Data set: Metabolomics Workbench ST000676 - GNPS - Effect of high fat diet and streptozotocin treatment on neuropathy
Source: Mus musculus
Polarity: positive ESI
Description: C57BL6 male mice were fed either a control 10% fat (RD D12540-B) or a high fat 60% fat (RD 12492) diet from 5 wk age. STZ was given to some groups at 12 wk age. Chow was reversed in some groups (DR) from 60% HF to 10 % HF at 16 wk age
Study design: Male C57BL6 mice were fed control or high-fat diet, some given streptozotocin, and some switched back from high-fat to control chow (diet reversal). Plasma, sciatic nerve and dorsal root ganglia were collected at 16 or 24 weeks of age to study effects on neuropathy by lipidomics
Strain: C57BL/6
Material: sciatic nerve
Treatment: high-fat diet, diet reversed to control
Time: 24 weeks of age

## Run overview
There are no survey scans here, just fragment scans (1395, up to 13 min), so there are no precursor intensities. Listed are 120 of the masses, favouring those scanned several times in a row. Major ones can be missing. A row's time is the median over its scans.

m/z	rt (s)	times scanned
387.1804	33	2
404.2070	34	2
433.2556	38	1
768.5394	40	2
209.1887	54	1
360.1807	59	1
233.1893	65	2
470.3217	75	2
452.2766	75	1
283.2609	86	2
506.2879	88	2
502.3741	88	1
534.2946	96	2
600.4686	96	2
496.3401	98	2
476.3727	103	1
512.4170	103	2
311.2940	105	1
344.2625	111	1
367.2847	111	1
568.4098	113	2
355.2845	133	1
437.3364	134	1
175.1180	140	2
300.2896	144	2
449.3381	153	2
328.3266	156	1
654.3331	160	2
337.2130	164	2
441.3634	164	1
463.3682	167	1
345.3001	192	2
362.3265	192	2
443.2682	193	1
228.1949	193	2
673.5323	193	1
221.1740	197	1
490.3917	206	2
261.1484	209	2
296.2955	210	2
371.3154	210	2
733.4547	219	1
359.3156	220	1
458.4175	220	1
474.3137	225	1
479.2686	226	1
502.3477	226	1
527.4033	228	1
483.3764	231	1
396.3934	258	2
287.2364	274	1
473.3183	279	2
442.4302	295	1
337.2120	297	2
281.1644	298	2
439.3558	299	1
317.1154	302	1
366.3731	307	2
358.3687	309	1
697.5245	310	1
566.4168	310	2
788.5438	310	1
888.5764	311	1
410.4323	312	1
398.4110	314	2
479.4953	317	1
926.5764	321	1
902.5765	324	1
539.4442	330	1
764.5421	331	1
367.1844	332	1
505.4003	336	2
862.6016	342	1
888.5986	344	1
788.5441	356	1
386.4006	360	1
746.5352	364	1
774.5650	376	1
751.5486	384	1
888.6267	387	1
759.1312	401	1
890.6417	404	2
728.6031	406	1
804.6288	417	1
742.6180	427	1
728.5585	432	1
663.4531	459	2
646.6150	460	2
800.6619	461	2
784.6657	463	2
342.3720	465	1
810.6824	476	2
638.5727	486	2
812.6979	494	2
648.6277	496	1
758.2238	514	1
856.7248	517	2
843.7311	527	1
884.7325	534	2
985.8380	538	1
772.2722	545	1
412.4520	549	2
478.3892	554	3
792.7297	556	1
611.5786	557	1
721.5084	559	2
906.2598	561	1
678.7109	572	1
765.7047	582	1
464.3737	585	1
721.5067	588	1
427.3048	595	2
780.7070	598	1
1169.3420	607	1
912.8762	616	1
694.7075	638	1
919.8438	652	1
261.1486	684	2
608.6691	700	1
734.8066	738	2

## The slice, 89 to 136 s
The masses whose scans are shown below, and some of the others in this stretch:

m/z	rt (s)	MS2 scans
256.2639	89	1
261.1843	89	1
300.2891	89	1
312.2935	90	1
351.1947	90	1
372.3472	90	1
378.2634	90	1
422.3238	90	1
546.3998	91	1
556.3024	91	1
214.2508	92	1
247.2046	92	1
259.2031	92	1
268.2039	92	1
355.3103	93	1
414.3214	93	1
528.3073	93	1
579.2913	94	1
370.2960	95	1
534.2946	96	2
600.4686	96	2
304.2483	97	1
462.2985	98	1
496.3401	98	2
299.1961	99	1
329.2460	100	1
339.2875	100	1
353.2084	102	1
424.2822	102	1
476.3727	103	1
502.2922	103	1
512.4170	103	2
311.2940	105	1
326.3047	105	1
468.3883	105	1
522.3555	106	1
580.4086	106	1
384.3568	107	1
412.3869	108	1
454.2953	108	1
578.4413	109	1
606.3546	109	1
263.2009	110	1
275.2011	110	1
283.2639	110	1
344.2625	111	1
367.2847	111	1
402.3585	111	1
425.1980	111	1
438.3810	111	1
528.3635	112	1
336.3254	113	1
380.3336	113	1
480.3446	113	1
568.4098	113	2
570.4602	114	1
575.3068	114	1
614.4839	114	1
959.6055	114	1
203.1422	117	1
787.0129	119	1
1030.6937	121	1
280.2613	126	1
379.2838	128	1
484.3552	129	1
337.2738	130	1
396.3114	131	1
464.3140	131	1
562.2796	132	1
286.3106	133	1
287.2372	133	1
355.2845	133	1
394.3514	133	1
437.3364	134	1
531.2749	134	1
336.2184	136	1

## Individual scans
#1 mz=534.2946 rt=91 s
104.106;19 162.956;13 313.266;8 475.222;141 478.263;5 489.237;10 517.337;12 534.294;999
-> C24H50KNO7P+; most likely C24H50NO7P as [M+K]+. No structure assigned. Confidence 0.75. Class: Glycerophospholipids. A better scan would help confirm this.
Peak formulas, by exact mass: 104.106 C5H14NO+; 162.956 C2H5KO4P+; 475.222 C21H41KO7P+; 489.237 C22H43KO7P+; 534.294 C24H50KNO7P+ precursor

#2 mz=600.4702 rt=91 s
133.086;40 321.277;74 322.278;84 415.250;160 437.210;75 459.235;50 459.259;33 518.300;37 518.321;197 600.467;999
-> The ion is C30H66NO10+.

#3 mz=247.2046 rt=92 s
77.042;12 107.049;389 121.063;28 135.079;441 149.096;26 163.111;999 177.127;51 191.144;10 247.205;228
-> Tentative composition C17H27O+. Confidence 0.64.
Peak formulas, by exact mass: 107.049 C7H7O+; 135.079 C9H11O+; 163.111 C11H15O+; 177.127 C12H17O+; 247.205 C17H27O+ precursor

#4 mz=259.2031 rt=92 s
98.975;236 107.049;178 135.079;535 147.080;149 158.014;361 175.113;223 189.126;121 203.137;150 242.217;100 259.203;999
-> Not annotated.

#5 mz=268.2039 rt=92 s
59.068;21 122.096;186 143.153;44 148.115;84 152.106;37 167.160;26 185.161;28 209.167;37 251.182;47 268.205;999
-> Small ions: 122.096 C8H12N+.

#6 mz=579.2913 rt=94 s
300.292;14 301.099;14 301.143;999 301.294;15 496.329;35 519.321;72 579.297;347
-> The ion is C32H44NaO8+. A better scan would help confirm this. Confidence 0.92.

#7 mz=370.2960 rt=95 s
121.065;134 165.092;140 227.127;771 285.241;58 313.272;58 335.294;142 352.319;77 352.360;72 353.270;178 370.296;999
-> The ion is C21H40NO4+. Confidence 1.00.
Possible structures for C21H36O4 [M+NH4]+ (probability): 2-[2-[2-(4-nonylphenoxy)ethoxy]ethoxy]ethanol, CCCCCCCCCc1ccc(OCCOCCOCCO)cc1 (0.08); CCCCCCC(C)(C)c1ccc(OCCOCCOCCO)cc1 (0.07); not listed (0.85)
Peak formulas, by exact mass: 121.065 C8H9O+; 227.127 C12H19O4+; 285.241 C17H33O3+; 313.272 C19H37O3+; 353.270 C21H37O4+; 370.296 C21H40NO4+ precursor

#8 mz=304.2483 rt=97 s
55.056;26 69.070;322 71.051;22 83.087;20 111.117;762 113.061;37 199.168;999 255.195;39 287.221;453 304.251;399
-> The ion is C16H34NO4+. Confidence 1.00. Class: Carboxylic acids and derivatives.
Peak formulas, by exact mass: 69.070 C5H9+; 111.117 C8H15+; 199.168 C12H23O2+; 287.221 C16H31O4+; 304.251 C16H34NO4+ precursor

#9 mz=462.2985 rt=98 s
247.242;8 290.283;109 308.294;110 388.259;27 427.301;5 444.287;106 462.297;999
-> Losses from the precursor: H2O to 444.287. Tentative formulas, best first: C23H45NO6P+, score 0.77; C25H40N3O5+, score 0.19. The first would be C23H44NO6P as [M+H]+. Assuming C23H45NO6P+: peaks explained: 444.287 C23H43NO5P+, 388.259 C20H39NO4P+, 308.294 C20H38NO+, 290.283 C20H36N+, 247.242 C18H31+.

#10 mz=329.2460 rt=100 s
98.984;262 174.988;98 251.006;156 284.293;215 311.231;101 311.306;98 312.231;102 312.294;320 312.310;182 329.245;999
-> Tentative composition C20H34NaO2+.

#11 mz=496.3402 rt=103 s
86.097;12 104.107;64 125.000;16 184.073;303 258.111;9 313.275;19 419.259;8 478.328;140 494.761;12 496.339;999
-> This mass peaks at the same time as that of scan 1, and together they fit one molecule, C24H50NO7P, as [M+K]+ there and [M+H]+ here. [M+H]+ of LPC 16:0, C24H50NO7P (rule-based lipid annotation).
Peak formulas, by exact mass: 104.107 C5H14NO+; 125.000 C2H6O4P+; 184.073 C5H15NO4P+; 313.275 C19H37O3+; 478.328 C24H49NO6P+; 496.339 C24H51NO7P+ precursor

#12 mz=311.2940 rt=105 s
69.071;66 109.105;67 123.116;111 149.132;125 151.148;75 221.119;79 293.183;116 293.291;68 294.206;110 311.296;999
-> The ion is C20H39O2+.

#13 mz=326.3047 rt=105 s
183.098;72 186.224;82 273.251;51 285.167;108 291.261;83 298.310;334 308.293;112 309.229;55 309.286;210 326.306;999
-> The ion is C20H40NO2+.

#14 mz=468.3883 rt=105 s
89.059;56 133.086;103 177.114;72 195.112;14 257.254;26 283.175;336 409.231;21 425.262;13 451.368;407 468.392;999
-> The ion is C24H54NO7+. Confidence 0.94. Class: Organooxygen compounds. A better scan would help confirm this.
Peak formulas, by exact mass: 283.175 C12H27O7+; 468.392 C24H54NO7+ precursor

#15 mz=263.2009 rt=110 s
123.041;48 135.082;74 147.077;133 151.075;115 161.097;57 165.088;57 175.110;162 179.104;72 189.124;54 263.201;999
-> The ion is C17H27O2+. A better scan would help confirm this.

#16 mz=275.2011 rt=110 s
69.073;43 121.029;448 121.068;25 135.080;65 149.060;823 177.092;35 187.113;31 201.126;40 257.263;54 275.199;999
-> The ion is C18H27O2+. Confidence 0.99.
Peak formulas, by exact mass: 121.029 C7H5O2+; 135.080 C9H11O+; 149.060 C9H9O2+; 177.092 C11H13O2+; 275.199 C18H27O2+ precursor

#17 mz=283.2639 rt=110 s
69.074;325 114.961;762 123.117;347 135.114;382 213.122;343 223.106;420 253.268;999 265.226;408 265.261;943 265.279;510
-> The ion is C18H35O2+. A better scan would help confirm this.

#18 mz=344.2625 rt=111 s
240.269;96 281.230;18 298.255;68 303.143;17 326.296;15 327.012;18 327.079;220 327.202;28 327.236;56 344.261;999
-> C19H38NO2S+; most likely C19H37NO2S as [M+H]+. No structure assigned.

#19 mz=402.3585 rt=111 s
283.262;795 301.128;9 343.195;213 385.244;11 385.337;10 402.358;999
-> Tentative composition C23H48NO4+. Confidence 0.51.
Peak formulas, by exact mass: 283.262 C18H35O2+; 402.358 C23H48NO4+ precursor

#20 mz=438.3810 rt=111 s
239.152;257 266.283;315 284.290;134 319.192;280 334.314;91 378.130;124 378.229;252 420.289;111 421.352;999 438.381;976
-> The ion is C23H52NO6+. A better scan would help confirm this.

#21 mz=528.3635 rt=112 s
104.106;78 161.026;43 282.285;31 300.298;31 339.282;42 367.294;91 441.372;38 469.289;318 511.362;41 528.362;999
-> Losses from the precursor: C3H9N to 469.289. Small ions: 104.106 C5H14NO+.

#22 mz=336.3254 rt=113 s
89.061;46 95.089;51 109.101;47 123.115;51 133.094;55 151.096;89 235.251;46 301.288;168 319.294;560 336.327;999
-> The ion is C22H42NO+. A better scan would help confirm this.

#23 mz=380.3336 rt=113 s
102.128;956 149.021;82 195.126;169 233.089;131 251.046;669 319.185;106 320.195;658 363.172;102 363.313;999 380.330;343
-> Small ions: 102.128 C6H16N+.

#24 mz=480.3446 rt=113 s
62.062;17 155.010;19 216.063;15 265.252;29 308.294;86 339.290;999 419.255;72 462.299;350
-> Tentative composition C24H51NO6P+. Confidence 0.57.
Peak formulas, by exact mass: 308.294 C20H38NO+; 339.290 C21H39O3+

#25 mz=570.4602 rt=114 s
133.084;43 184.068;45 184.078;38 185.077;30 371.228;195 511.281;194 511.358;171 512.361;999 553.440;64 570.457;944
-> Tentative composition C29H64NO9+. A better scan would help confirm this.

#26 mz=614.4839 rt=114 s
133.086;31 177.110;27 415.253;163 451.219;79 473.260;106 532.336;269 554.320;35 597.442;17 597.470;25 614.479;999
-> Tentative composition C31H68NO10+. A better scan would help confirm this.

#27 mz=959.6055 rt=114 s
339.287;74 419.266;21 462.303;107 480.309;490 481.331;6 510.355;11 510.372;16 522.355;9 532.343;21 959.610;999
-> Tentative composition C46H93N2O14P2+. Confidence 0.85. Class: Glycerophospholipids.
Peak formulas, by exact mass: 339.287 C21H39O3+; 959.610 C46H93N2O14P2+ precursor

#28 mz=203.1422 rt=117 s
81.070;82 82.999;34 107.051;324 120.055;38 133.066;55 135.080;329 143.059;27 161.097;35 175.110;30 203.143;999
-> The ion is C14H19O+. A better scan would help confirm this.

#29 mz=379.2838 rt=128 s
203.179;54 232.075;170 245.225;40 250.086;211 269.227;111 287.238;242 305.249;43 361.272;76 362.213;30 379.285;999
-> Tentatively the lipid MG 20:4 (C23H38O4, [M+H]+). Confidence 0.63.
Peak formulas, by exact mass: 203.179 C15H23+; 245.225 C18H29+; 269.227 C20H29+; 287.238 C20H31O+; 305.249 C20H33O2+; 361.272 C23H37O3+; 379.285 C23H39O4+ precursor

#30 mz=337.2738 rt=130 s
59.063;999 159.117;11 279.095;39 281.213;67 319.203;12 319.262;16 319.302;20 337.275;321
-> Tentative composition C21H37O3+. Another ion of the same compound would help confirm this.

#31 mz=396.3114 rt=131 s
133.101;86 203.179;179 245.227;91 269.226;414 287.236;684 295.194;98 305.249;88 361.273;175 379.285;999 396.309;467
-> Appears at about the same time as scan 29, and together they fit one molecule, C23H38O4, as [M+H]+ there and [M+NH4]+ here. So this ion is probably C23H42NO4+.
Peak formulas, by exact mass: 133.101 C10H13+; 203.179 C15H23+; 245.227 C18H29+; 269.226 C20H29+; 287.236 C20H31O+; 305.249 C20H33O2+; 361.273 C23H37O3+; 379.285 C23H39O4+; 396.309 C23H42NO4+ precursor

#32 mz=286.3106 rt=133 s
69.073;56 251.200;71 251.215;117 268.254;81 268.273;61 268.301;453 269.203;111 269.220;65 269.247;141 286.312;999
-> Tentatively the lipid SPB 18:0;O (C18H39NO, [M+H]+).

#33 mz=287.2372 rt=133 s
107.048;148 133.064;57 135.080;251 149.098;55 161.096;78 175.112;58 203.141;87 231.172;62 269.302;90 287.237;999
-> C20H31O+; most likely C20H30O as [M+H]+. No structure assigned. Confidence 0.82.
Peak formulas, by exact mass: 133.064 C9H9O+; 135.080 C9H11O+; 161.096 C11H13O+; 175.112 C12H15O+; 287.237 C20H31O+ precursor

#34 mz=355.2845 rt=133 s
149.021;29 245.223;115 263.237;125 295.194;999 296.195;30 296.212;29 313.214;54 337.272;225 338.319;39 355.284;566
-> The ion is C21H39O4+. A better scan would help confirm this. Some main peaks are unassigned, so the spectrum may be mixed.

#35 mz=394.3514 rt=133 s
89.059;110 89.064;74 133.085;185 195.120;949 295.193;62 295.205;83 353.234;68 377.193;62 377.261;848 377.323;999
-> The ion is C21H48NO5+. A better scan would help confirm this.

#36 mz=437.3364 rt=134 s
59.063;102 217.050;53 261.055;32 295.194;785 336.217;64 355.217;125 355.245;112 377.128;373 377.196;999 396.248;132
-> Tentative composition C25H45N2O4+. Another ion of the same compound would help confirm this. Some main peaks are unassigned, so the spectrum may be mixed.

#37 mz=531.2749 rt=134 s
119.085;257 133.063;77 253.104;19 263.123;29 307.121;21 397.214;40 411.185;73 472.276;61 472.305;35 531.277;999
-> Tentative composition C33H39O6+. Another ion of the same compound would help confirm this. Confidence 0.76.
Peak formulas, by exact mass: 119.085 C9H11+; 397.214 C28H29O2+; 531.277 C33H39O6+ precursor

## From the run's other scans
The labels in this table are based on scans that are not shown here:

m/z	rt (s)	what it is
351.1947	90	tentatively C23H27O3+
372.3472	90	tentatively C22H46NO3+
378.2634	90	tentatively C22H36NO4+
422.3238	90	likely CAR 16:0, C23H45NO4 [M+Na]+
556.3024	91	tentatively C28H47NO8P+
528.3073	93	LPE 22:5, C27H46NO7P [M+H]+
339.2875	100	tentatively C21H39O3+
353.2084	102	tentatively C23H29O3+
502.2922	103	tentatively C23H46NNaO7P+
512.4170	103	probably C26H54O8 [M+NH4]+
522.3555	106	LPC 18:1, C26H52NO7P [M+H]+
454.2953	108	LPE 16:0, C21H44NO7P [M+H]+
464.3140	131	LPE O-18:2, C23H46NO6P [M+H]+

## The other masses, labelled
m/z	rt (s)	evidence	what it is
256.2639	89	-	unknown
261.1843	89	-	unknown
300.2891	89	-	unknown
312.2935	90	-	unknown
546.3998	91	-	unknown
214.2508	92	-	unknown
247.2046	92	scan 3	tentatively C17H27O+
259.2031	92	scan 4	unknown
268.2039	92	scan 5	unknown
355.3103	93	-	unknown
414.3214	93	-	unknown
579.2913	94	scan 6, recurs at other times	probably C32H44NaO8+ (perhaps background, or a peak's tail)
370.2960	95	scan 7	C21H40NO4+
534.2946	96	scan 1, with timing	probably [M+K]+ of the molecule that gives 496.3401 (LPC 16:0)
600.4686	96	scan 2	probably C30H66NO10+
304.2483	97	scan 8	C16H34NO4+
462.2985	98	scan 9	unknown
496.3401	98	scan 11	LPC 16:0, C24H50NO7P [M+H]+
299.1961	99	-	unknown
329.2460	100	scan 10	tentatively C20H34NaO2+
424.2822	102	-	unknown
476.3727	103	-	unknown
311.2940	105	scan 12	probably C20H39O2+
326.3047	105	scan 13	probably C20H40NO2+
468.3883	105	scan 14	probably C24H54NO7+
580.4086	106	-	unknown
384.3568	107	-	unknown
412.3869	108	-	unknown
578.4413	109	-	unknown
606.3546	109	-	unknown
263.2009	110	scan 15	probably C17H27O2+
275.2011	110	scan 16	C18H27O2+
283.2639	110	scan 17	probably C18H35O2+
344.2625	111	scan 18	probably C19H37NO2S [M+H]+
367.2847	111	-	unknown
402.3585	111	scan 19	tentatively C23H48NO4+
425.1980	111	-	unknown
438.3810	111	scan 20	probably C23H52NO6+
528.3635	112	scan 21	unknown
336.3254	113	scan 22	probably C22H42NO+
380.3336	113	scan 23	unknown
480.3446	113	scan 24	tentatively C24H51NO6P+
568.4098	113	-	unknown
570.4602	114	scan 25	tentatively C29H64NO9+
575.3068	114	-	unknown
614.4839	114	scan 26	tentatively C31H68NO10+
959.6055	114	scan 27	tentatively C46H93N2O14P2+
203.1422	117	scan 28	probably C14H19O+
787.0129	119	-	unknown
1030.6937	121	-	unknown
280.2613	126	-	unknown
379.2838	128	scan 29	tentatively MG 20:4, C23H38O4 [M+H]+
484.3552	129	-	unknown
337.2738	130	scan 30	tentatively C21H37O3+
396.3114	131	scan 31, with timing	probably [M+NH4]+ of the molecule that gives 379.2838 (tentatively MG 20:4)
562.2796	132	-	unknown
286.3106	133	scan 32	tentatively SPB 18:0;O, C18H39NO [M+H]+
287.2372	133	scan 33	probably C20H30O [M+H]+
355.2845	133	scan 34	probably C21H39O4+ (the spectrum may be mixed)
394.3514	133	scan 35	probably C21H48NO5+
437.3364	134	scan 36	tentatively C25H45N2O4+ (the spectrum may be mixed)
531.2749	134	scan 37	tentatively C33H39O6+
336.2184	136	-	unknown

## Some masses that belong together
- At 98 s, 2 masses probably come from one molecule, LPC 16:0 (C24H50NO7P): 496.3401 [M+H]+ and 534.2946 [M+K]+.
- At 128 s, 2 masses probably come from one molecule, tentatively MG 20:4 (C23H38O4): 379.2838 [M+H]+ and 396.3114 [M+NH4]+.